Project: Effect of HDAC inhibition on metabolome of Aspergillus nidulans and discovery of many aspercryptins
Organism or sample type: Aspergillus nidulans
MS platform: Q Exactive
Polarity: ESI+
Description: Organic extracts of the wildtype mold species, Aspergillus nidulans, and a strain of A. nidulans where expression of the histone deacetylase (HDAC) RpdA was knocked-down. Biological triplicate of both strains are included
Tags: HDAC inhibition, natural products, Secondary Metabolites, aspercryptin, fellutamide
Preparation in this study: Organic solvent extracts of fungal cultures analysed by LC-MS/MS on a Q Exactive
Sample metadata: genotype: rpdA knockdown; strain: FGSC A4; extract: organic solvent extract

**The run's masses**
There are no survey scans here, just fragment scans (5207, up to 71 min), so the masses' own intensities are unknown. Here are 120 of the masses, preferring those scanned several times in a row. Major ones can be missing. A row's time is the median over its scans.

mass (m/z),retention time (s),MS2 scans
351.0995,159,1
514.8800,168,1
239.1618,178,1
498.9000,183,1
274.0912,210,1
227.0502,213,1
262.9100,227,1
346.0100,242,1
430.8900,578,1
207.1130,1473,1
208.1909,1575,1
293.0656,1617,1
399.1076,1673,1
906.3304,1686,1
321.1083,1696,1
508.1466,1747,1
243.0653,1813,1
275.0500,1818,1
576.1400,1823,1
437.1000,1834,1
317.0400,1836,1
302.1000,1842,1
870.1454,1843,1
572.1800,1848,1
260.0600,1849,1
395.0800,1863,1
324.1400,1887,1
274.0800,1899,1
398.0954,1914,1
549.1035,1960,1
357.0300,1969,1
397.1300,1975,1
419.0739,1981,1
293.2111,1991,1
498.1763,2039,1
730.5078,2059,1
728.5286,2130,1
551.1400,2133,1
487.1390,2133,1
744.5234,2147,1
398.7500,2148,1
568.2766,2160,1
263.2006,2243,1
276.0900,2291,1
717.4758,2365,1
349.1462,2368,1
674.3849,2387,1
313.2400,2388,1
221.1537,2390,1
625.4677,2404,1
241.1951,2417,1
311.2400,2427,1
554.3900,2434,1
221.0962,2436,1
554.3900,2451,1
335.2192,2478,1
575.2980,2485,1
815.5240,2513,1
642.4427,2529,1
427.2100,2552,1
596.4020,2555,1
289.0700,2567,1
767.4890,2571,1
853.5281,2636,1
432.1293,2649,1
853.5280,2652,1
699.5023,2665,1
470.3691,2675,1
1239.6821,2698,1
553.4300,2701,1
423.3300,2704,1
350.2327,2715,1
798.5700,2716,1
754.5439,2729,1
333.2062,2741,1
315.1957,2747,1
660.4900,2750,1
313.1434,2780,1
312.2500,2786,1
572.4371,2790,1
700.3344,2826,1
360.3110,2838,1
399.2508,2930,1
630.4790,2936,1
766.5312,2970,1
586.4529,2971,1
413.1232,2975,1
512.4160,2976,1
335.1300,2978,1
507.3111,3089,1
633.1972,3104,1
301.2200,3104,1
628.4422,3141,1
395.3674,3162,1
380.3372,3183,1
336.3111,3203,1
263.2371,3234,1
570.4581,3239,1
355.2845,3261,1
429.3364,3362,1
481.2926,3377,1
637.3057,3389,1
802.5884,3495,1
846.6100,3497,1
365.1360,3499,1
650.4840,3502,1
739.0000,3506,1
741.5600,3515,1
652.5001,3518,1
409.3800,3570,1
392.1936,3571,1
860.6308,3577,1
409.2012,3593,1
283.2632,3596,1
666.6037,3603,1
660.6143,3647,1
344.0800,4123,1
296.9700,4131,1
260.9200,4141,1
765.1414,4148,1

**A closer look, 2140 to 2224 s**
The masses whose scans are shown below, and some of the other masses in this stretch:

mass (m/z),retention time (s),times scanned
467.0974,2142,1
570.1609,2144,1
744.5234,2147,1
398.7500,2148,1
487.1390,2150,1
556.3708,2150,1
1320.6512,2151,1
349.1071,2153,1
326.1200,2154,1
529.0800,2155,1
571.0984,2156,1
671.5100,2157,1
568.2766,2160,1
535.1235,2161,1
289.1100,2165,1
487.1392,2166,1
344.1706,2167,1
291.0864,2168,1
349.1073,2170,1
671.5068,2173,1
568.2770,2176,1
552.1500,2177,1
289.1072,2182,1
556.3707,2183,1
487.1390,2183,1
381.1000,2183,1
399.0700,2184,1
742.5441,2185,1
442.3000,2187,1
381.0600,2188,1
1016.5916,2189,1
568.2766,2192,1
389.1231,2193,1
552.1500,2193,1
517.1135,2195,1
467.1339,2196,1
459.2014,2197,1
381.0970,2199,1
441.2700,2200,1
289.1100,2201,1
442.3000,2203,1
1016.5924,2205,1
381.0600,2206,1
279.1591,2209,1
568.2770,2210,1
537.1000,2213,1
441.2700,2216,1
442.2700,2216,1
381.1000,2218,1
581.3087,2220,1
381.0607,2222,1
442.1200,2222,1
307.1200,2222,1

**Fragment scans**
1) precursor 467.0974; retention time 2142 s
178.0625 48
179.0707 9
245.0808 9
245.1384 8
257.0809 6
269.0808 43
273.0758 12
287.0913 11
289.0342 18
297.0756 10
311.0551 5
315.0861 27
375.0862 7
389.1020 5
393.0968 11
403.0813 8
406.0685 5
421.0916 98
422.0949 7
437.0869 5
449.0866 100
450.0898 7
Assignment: The ion is C24H19O10+.
Peaks:
449.0866 C24H17O9+ (loss of H2O)
437.0869 C23H17O9+ (loss of CH2O)
421.0916 C23H17O8+ (loss of CH2O2)
403.0813 C23H15O7+ (loss of CH2O2 + H2O)
393.0968 C22H17O7+ (loss of C2H2O3)
389.1020 C23H17O6+ (loss of CH2O4)
375.0862 C22H15O6+ (loss of C2H4O4)
315.0861 C17H15O6+
311.0551 C17H11O6+
297.0756 C17H13O5+
289.0342 C14H9O7+
287.0913 C16H15O5+
273.0758 C15H13O5+
269.0808 C16H13O4+
257.0809 C15H13O4+
245.0808 C14H13O4+
179.0707 C10H11O3+
178.0625 C10H10O3+•

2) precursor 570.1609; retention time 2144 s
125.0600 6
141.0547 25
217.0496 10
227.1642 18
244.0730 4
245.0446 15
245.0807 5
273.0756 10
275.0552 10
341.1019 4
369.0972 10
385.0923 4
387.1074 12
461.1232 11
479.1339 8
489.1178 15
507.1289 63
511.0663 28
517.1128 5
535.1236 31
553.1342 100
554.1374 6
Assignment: Likely formula C28H24O12 ([M+NH4]+, ion C28H28NO12+).
Peaks:
553.1342 C28H25O12+ (loss of NH3)
535.1236 C28H23O11+ (loss of H2O + NH3)
517.1128 C28H21O10+ (loss of 2 H2O + NH3)
507.1289 C27H23O10+ (loss of CH5NO2)
489.1178 C27H21O9+
479.1339 C26H23O9+ (loss of C2H5NO3)
461.1232 C26H21O8+
387.1074 C20H19O8+
369.0972 C20H17O7+
275.0552 C14H11O6+
273.0756 C15H13O5+
245.0807 C14H13O4+
245.0446 C13H9O5+
217.0496 C12H9O4+
141.0547 C7H9O3+
125.0600 C7H9O2+

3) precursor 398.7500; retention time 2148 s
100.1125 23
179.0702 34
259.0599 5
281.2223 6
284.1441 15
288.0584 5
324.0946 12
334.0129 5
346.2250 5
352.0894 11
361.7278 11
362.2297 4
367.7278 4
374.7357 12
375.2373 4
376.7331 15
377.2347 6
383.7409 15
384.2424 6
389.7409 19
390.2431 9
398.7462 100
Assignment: Low-mass fragments fit 100.1125 C6H14N+.

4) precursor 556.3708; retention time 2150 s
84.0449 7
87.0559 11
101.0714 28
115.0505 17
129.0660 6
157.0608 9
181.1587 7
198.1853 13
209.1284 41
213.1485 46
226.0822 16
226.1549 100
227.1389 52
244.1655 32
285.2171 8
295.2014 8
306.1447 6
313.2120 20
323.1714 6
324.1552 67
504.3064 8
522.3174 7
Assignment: Likely formula C27H49N5O7 ([M+H]+, ion C27H50N5O7+). Likely class: Carboxylic acids and derivatives.
Peaks:
324.1552 C15H22N3O5+
323.1714 C15H23N4O4+
295.2014 C16H27N2O3+
244.1655 C11H22N3O3+
227.1389 C11H19N2O3+
226.1549 C11H20N3O2+
226.0822 C9H12N3O4+
213.1485 C12H21O3+
209.1284 C11H17N2O2+
198.1853 C12H24NO+
181.1587 C12H21O+
157.0608 C6H9N2O3+
129.0660 C5H9N2O2+
115.0505 C4H7N2O2+
101.0714 C4H9N2O+
87.0559 C3H7N2O+
84.0449 C4H6NO+
Chance of each structure for C27H49N5O7 [M+H]+:
CCCCCCCCCC(O)CC(=O)NC(CC(N)=O)C(=O)NC(CCC(N)=O)C(=O)NC(C=O)CC(C)C, p=0.46
CC(C)CC(C=O)NC(=O)C(CCC(N)=O)NC(=O)C(CC(N)=O)NC(=O)CCCCCCCCCCCO, p=0.07
CCCCCCCCCCC(O)C(=O)NC(CC(N)=O)C(=O)NC(CCC(N)=O)C(=O)NC(C=O)CC(C)C, p=0.05
none of these, p=0.42

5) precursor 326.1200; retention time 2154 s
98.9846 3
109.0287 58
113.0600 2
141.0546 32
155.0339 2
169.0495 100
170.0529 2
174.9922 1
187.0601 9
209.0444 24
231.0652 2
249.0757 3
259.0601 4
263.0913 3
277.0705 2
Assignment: Low-mass fragments fit 109.0287 C6H5O2+. Candidate ion formulas, none certain: C13H21NNaO7+, score 0.19.

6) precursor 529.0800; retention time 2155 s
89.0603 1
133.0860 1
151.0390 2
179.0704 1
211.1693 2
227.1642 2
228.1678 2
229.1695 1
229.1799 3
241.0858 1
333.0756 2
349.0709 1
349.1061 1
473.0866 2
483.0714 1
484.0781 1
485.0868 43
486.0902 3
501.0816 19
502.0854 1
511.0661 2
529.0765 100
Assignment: Best ion formula, uncertain: C28H17O11+. This ion alone may not settle the call.
Peaks:
529.0765 C28H17O11+ precursor
511.0661 C28H15O10+ (loss of H2O)
501.0816 C27H17O10+ (loss of CO)
485.0868 C27H17O9+ (loss of CO2)
473.0866 C26H17O9+ (loss of C2O2)
333.0756 C20H13O5+
151.0390 C8H7O3+

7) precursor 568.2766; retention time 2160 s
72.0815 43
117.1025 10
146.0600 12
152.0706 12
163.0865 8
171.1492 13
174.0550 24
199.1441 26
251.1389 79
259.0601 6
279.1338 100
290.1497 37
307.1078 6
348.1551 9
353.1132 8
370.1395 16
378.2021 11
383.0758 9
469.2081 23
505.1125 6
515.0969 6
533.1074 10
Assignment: Low-mass fragments fit 117.1025 C5H13N2O+, 72.0815 C4H10N+.

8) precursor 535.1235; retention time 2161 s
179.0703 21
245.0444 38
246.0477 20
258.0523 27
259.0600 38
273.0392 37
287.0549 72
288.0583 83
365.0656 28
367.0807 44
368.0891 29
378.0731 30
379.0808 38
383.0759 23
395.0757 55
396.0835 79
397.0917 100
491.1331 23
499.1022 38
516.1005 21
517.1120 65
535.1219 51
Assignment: Likely formula C28H22O11 ([M+H]+, ion C28H23O11+).
Peaks:
535.1219 C28H23O11+ precursor
517.1120 C28H21O10+ (loss of H2O)
499.1022 C28H19O9+ (loss of 2 H2O)
491.1331 C27H23O9+ (loss of CO2)
397.0917 C21H17O8+
396.0835 C21H16O8+•
395.0757 C21H15O8+
383.0759 C20H15O8+
379.0808 C21H15O7+
378.0731 C21H14O7+•
368.0891 C20H16O7+•
367.0807 C20H15O7+
365.0656 C20H13O7+
287.0549 C15H11O6+
273.0392 C14H9O6+
259.0600 C14H11O5+
258.0523 C14H10O5+•
245.0444 C13H9O5+
179.0703 C10H11O3+

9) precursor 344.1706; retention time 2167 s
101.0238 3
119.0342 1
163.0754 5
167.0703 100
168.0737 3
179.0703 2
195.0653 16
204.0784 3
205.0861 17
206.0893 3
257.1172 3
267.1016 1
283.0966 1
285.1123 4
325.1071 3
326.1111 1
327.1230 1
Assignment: Best ion formula, uncertain: C16H26NO7+.
Peaks:
195.0653 C10H11O4+
167.0703 C9H11O3+
163.0754 C10H11O2+

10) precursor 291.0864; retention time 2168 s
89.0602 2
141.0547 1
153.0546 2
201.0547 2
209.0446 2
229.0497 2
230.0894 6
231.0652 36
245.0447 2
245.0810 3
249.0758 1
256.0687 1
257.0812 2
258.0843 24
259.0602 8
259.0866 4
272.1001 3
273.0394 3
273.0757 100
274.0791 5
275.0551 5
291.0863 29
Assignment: Likely formula C15H14O6 ([M+H]+, ion C15H15O6+).
Peaks:
291.0863 C15H15O6+ precursor
275.0551 C14H11O6+ (loss of CH4)
273.0757 C15H13O5+ (loss of H2O)
259.0602 C14H11O5+ (loss of CH4O)
231.0652 C13H11O4+ (loss of C2H4O2)

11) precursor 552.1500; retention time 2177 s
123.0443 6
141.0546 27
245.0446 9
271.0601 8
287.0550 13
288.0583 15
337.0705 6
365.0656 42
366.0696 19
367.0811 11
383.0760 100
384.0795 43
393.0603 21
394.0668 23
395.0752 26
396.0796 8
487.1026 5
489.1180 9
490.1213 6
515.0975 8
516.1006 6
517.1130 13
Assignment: The ion is C28H26NO11+. This ion alone may not settle the call.
Peaks:
517.1130 C28H21O10+ (loss of H2O + NH3)
489.1180 C27H21O9+ (loss of CH5NO2)
487.1026 C27H19O9+
395.0752 C21H15O8+
393.0603 C21H13O8+
383.0760 C20H15O8+
367.0811 C20H15O7+
365.0656 C20H13O7+
337.0705 C19H13O6+
287.0550 C15H11O6+
271.0601 C15H11O5+
245.0446 C13H9O5+
141.0546 C7H9O3+
123.0443 C7H7O2+

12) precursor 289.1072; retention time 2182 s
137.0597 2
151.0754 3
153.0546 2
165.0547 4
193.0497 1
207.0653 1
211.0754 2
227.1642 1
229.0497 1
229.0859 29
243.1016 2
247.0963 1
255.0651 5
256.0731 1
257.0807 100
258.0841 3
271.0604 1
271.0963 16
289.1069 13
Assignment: Likely formula C16H16O5 ([M+H]+, ion C16H17O5+).
Peaks:
289.1069 C16H17O5+ precursor
271.0963 C16H15O4+ (loss of H2O)
257.0807 C15H13O4+ (loss of CH4O)
255.0651 C15H11O4+
229.0859 C14H13O3+ (loss of C2H4O2)

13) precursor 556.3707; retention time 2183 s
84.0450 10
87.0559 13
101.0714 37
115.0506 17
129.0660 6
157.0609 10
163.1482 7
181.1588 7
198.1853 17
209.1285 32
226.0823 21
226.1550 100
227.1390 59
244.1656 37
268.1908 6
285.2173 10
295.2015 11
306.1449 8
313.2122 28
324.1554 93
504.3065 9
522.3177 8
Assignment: Likely formula C27H49N5O7 ([M+H]+, ion C27H50N5O7+). Likely class: Carboxylic acids and derivatives.
Peaks:
324.1554 C15H22N3O5+
313.2122 C16H29N2O4+
295.2015 C16H27N2O3+
285.2173 C15H29N2O3+
268.1908 C15H26NO3+
244.1656 C11H22N3O3+
227.1390 C11H19N2O3+
226.1550 C11H20N3O2+
226.0823 C9H12N3O4+
209.1285 C11H17N2O2+
198.1853 C12H24NO+
181.1588 C12H21O+
163.1482 C12H19+
157.0609 C6H9N2O3+
129.0660 C5H9N2O2+
115.0506 C4H7N2O2+
101.0714 C4H9N2O+
87.0559 C3H7N2O+
84.0450 C4H6NO+
Chance of each structure for C27H49N5O7 [M+H]+:
CCCCCCCCCC(O)CC(=O)NC(CC(N)=O)C(=O)NC(CCC(N)=O)C(=O)NC(C=O)CC(C)C, p=0.46
CC(C)CC(C=O)NC(=O)C(CCC(N)=O)NC(=O)C(CC(N)=O)NC(=O)CCCCCCCCCCCO, p=0.07
CCCCCCCCCCC(O)C(=O)NC(CC(N)=O)C(=O)NC(CCC(N)=O)C(=O)NC(C=O)CC(C)C, p=0.05
none of these, p=0.42

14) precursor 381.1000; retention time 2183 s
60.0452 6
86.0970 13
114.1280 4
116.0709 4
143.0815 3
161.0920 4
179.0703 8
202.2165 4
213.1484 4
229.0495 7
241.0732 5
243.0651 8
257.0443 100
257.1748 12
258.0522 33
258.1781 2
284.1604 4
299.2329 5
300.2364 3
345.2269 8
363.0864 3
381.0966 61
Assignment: Low-mass fragments fit 86.0970 C5H12N+, 60.0452 C2H6NO+.

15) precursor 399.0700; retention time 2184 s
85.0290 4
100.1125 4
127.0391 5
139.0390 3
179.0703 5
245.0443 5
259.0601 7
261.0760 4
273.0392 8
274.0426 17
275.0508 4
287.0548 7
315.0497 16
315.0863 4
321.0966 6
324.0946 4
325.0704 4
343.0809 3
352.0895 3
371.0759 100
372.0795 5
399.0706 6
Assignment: Mass differences fit CO to 371.0759. Candidate ion formulas, none certain: C12H19N2O11S+, score 0.67. Top candidate: [M+H]+ of C12H18N2O11S. If C12H19N2O11S+: fragments: 371.0759 C11H19N2O10S+, 324.0946 C11H18NO10+, 315.0863 C9H19N2O8S+, 315.0497 C8H15N2O9S+, 287.0548 C7H15N2O8S+, 275.0508 C9H11N2O8+, 274.0426 C6H12NO11+, 273.0392 C6H13N2O8S+, 259.0601 C6H15N2O7S+, 245.0443 C5H13N2O7S+, 179.0703 C10H11O3+, 127.0391 C6H7O3+, 100.1125 C6H14N+.

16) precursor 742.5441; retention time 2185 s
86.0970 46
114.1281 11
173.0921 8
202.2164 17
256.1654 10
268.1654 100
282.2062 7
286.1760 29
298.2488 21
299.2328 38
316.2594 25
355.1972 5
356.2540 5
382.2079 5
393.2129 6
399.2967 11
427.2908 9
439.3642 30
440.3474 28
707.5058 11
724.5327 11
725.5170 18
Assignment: Tentatively Aspercryptin A2, CCCCCCCCCCC(CO)NC(=O)C(CC(N)=O)NC(=O)C(CCCCCC)NC(=O)C(NC(=O)C(NC(=O)C(C)N)C(C)O)C(C)CC or a related isomer (C37H71N7O8, [M+H]+).
Peaks:
725.5170 C37H69N6O8+ (loss of NH3)
724.5327 C37H70N7O7+ (loss of H2O)
707.5058 C37H67N6O7+ (loss of H2O + NH3)
399.2967 C20H39N4O4+
382.2079 C17H28N5O5+
316.2594 C16H34N3O3+
299.2328 C16H31N2O3+
298.2488 C16H32N3O2+
286.1760 C13H24N3O4+
282.2062 C16H28NO3+
268.1654 C13H22N3O3+
256.1654 C12H22N3O3+
202.2164 C12H28NO+
173.0921 C7H13N2O3+
114.1281 C7H16N+
86.0970 C5H12N+
Chance of each structure for C37H71N7O8 [M+H]+:
Aspercryptin A2, CCCCCCCCCCC(CO)NC(=O)C(CC(N)=O)NC(=O)C(CCCCCC)NC(=O)C(NC(=O)C(NC(=O)C(C)N)C(C)O)C(C)CC, p=0.41
none of these, p=0.59

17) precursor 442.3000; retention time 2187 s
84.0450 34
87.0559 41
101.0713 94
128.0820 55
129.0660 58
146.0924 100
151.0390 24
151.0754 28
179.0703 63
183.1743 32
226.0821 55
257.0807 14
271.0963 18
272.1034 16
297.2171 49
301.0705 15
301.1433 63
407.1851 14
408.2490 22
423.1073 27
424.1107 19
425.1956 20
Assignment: Low-mass fragments fit 146.0924 C5H12N3O2+, 129.0660 C5H9N2O2+, 128.0820 C5H10N3O+, 101.0713 C4H9N2O+, 87.0559 C3H7N2O+, 84.0450 C4H6NO+.

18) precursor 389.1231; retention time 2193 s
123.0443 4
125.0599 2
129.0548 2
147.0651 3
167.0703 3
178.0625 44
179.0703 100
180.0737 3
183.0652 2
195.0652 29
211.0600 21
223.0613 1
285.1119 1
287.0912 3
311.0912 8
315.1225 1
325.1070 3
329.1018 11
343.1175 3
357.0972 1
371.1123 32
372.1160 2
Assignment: The ion is C20H21O8+.
Peaks:
371.1123 C20H19O7+ (loss of H2O)
329.1018 C18H17O6+ (loss of C2H4O2)
311.0912 C18H15O5+ (loss of C2H6O3)
211.0600 C10H11O5+
195.0652 C10H11O4+
179.0703 C10H11O3+
178.0625 C10H10O3+•
Chance of each structure for C20H20O8 [M+H]+:
Epoxyquinol B, CC1OC2C3=C(C(=O)C4OC4C3O)C1C1C(C)OC=C3C(O)C4OC4C(=O)C321, p=0.32
none of these, p=0.68

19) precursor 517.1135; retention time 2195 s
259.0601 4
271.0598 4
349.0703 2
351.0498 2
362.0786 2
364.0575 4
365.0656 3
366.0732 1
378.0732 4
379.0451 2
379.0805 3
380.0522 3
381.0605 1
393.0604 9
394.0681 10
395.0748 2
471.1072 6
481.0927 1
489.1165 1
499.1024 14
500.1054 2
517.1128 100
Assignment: Formula only (level 4): ion C28H21O10+; adduct uncertain.
Peaks:
517.1128 C28H21O10+ precursor
499.1024 C28H19O9+ (loss of H2O)
481.0927 C28H17O8+ (loss of 2 H2O)
471.1072 C27H19O8+ (loss of CH2O2)
394.0681 C21H14O8+•
393.0604 C21H13O8+
381.0605 C20H13O8+
380.0522 C20H12O8+•
379.0805 C21H15O7+
379.0451 C20H11O8+
378.0732 C21H14O7+•
365.0656 C20H13O7+
364.0575 C20H12O7+•
362.0786 C21H14O6+•
351.0498 C19H11O7+
349.0703 C20H13O6+
271.0598 C15H11O5+
259.0601 C14H11O5+

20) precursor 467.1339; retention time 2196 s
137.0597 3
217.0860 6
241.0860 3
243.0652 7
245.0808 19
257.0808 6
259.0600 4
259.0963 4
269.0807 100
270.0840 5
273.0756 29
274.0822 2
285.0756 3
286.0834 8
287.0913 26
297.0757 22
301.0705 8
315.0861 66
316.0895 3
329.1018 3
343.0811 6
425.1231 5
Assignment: Best ion formula, uncertain: C25H23O9+.
Peaks:
425.1231 C23H21O8+ (loss of C2H2O)
343.0811 C18H15O7+
315.0861 C17H15O6+
301.0705 C16H13O6+
297.0757 C17H13O5+
287.0913 C16H15O5+
273.0756 C15H13O5+
269.0807 C16H13O4+
257.0808 C15H13O4+
245.0808 C14H13O4+
243.0652 C14H11O4+
217.0860 C13H13O3+

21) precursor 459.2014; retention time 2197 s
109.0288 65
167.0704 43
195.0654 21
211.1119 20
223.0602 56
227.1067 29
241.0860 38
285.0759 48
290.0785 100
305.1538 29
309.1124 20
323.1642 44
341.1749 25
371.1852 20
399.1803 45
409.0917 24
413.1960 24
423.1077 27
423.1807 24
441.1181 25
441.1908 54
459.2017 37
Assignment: The ion is C25H31O8+.
Peaks:
459.2017 C25H31O8+ precursor
441.1908 C25H29O7+ (loss of H2O)
423.1807 C25H27O6+ (loss of 2 H2O)
413.1960 C24H29O6+ (loss of CH2O2)
399.1803 C23H27O6+ (loss of C2H4O2)
371.1852 C22H27O5+ (loss of C3H4O3)
341.1749 C21H25O4+
323.1642 C21H23O3+
309.1124 C19H17O4+
305.1538 C21H21O2+
290.0785 C15H14O6+•
285.0759 C16H13O5+
241.0860 C15H13O3+
227.1067 C15H15O2+
223.0602 C11H11O5+
211.1119 C15H15O+
195.0654 C10H11O4+
167.0704 C9H11O3+
109.0288 C6H5O2+

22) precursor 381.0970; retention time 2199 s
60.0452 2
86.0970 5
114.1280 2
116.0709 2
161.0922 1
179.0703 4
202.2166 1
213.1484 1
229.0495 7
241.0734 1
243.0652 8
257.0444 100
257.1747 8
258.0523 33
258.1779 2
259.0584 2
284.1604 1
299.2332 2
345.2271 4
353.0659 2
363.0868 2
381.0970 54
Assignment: Likely formula C21H16O7 ([M+H]+, ion C21H17O7+).
Peaks:
381.0970 C21H17O7+ precursor
258.0523 C14H10O5+•
257.0444 C14H9O5+
243.0652 C14H11O4+
229.0495 C13H9O4+
179.0703 C10H11O3+

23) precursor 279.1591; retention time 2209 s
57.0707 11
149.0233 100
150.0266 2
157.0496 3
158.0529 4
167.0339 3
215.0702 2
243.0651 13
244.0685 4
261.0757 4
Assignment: Likely formula C16H22O4 ([M+H]+, ion C16H23O4+).
Peaks:
149.0233 C8H5O3+
57.0707 C4H9+

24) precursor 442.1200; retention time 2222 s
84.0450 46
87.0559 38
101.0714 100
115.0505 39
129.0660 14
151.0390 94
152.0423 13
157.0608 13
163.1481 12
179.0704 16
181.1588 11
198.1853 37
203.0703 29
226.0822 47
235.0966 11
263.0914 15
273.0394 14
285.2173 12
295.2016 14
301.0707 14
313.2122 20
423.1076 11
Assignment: Best ion formula, uncertain: C23H21O9+. What was isolated is the M+1 isotope of that ion.

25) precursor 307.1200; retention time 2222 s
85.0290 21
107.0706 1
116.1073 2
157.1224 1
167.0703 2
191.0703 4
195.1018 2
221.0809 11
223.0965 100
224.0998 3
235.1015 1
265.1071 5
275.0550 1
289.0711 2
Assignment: Low-mass fragments fit 85.0290 C4H5O2+. Candidate ion formulas, none certain: C13H23O6S+, score 0.09.

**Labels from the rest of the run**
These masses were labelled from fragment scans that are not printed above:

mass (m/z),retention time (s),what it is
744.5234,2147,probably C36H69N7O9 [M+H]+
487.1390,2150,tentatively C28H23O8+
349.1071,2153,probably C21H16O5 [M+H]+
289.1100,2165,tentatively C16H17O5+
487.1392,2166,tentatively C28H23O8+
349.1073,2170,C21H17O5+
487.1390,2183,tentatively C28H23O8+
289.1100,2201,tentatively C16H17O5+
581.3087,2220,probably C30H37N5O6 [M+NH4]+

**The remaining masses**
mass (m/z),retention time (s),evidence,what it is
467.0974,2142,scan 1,C24H19O10+
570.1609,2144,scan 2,probably C28H24O12 [M+NH4]+
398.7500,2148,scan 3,unassigned
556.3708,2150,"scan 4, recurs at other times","probably C27H49N5O7 [M+H]+ (perhaps background, or a peak's tail)"
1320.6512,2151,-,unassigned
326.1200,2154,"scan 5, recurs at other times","unassigned (perhaps background, or a peak's tail)"
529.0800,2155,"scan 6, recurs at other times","tentatively C28H17O11+ (perhaps background, or a peak's tail)"
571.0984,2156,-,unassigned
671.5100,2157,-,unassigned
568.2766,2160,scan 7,unassigned
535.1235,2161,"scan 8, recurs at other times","probably C28H22O11 [M+H]+ (perhaps background, or a peak's tail)"
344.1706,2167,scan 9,tentatively C16H26NO7+
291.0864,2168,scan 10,probably C15H14O6 [M+H]+
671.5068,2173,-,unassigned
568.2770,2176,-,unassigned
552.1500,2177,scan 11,probably C28H26NO11+
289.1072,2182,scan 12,probably C16H16O5 [M+H]+
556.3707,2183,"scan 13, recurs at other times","probably C27H49N5O7 [M+H]+ (perhaps background, or a peak's tail)"
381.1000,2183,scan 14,unassigned
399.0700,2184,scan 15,unassigned
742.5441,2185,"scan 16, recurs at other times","tentatively Aspercryptin A2 or an isomer, C37H71N7O8 [M+H]+ (perhaps background, or a peak's tail)"
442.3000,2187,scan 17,unassigned
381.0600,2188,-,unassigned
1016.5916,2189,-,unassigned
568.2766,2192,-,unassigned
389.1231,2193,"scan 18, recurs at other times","C20H21O8+ (perhaps background, or a peak's tail)"
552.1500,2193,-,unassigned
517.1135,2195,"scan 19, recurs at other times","C28H21O10+ (perhaps background, or a peak's tail)"
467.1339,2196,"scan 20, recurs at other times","tentatively C25H23O9+ (perhaps background, or a peak's tail)"
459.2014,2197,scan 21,C25H31O8+
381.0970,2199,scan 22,probably C21H16O7 [M+H]+
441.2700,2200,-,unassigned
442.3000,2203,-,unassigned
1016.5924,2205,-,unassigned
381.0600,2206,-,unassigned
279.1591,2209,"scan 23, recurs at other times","probably C16H22O4 [M+H]+ (perhaps background, or a peak's tail)"
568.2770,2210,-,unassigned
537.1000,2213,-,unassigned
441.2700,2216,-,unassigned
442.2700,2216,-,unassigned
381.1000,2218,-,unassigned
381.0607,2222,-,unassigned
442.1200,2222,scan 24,perhaps an isotope peak of C23H21O9+
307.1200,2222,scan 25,unassigned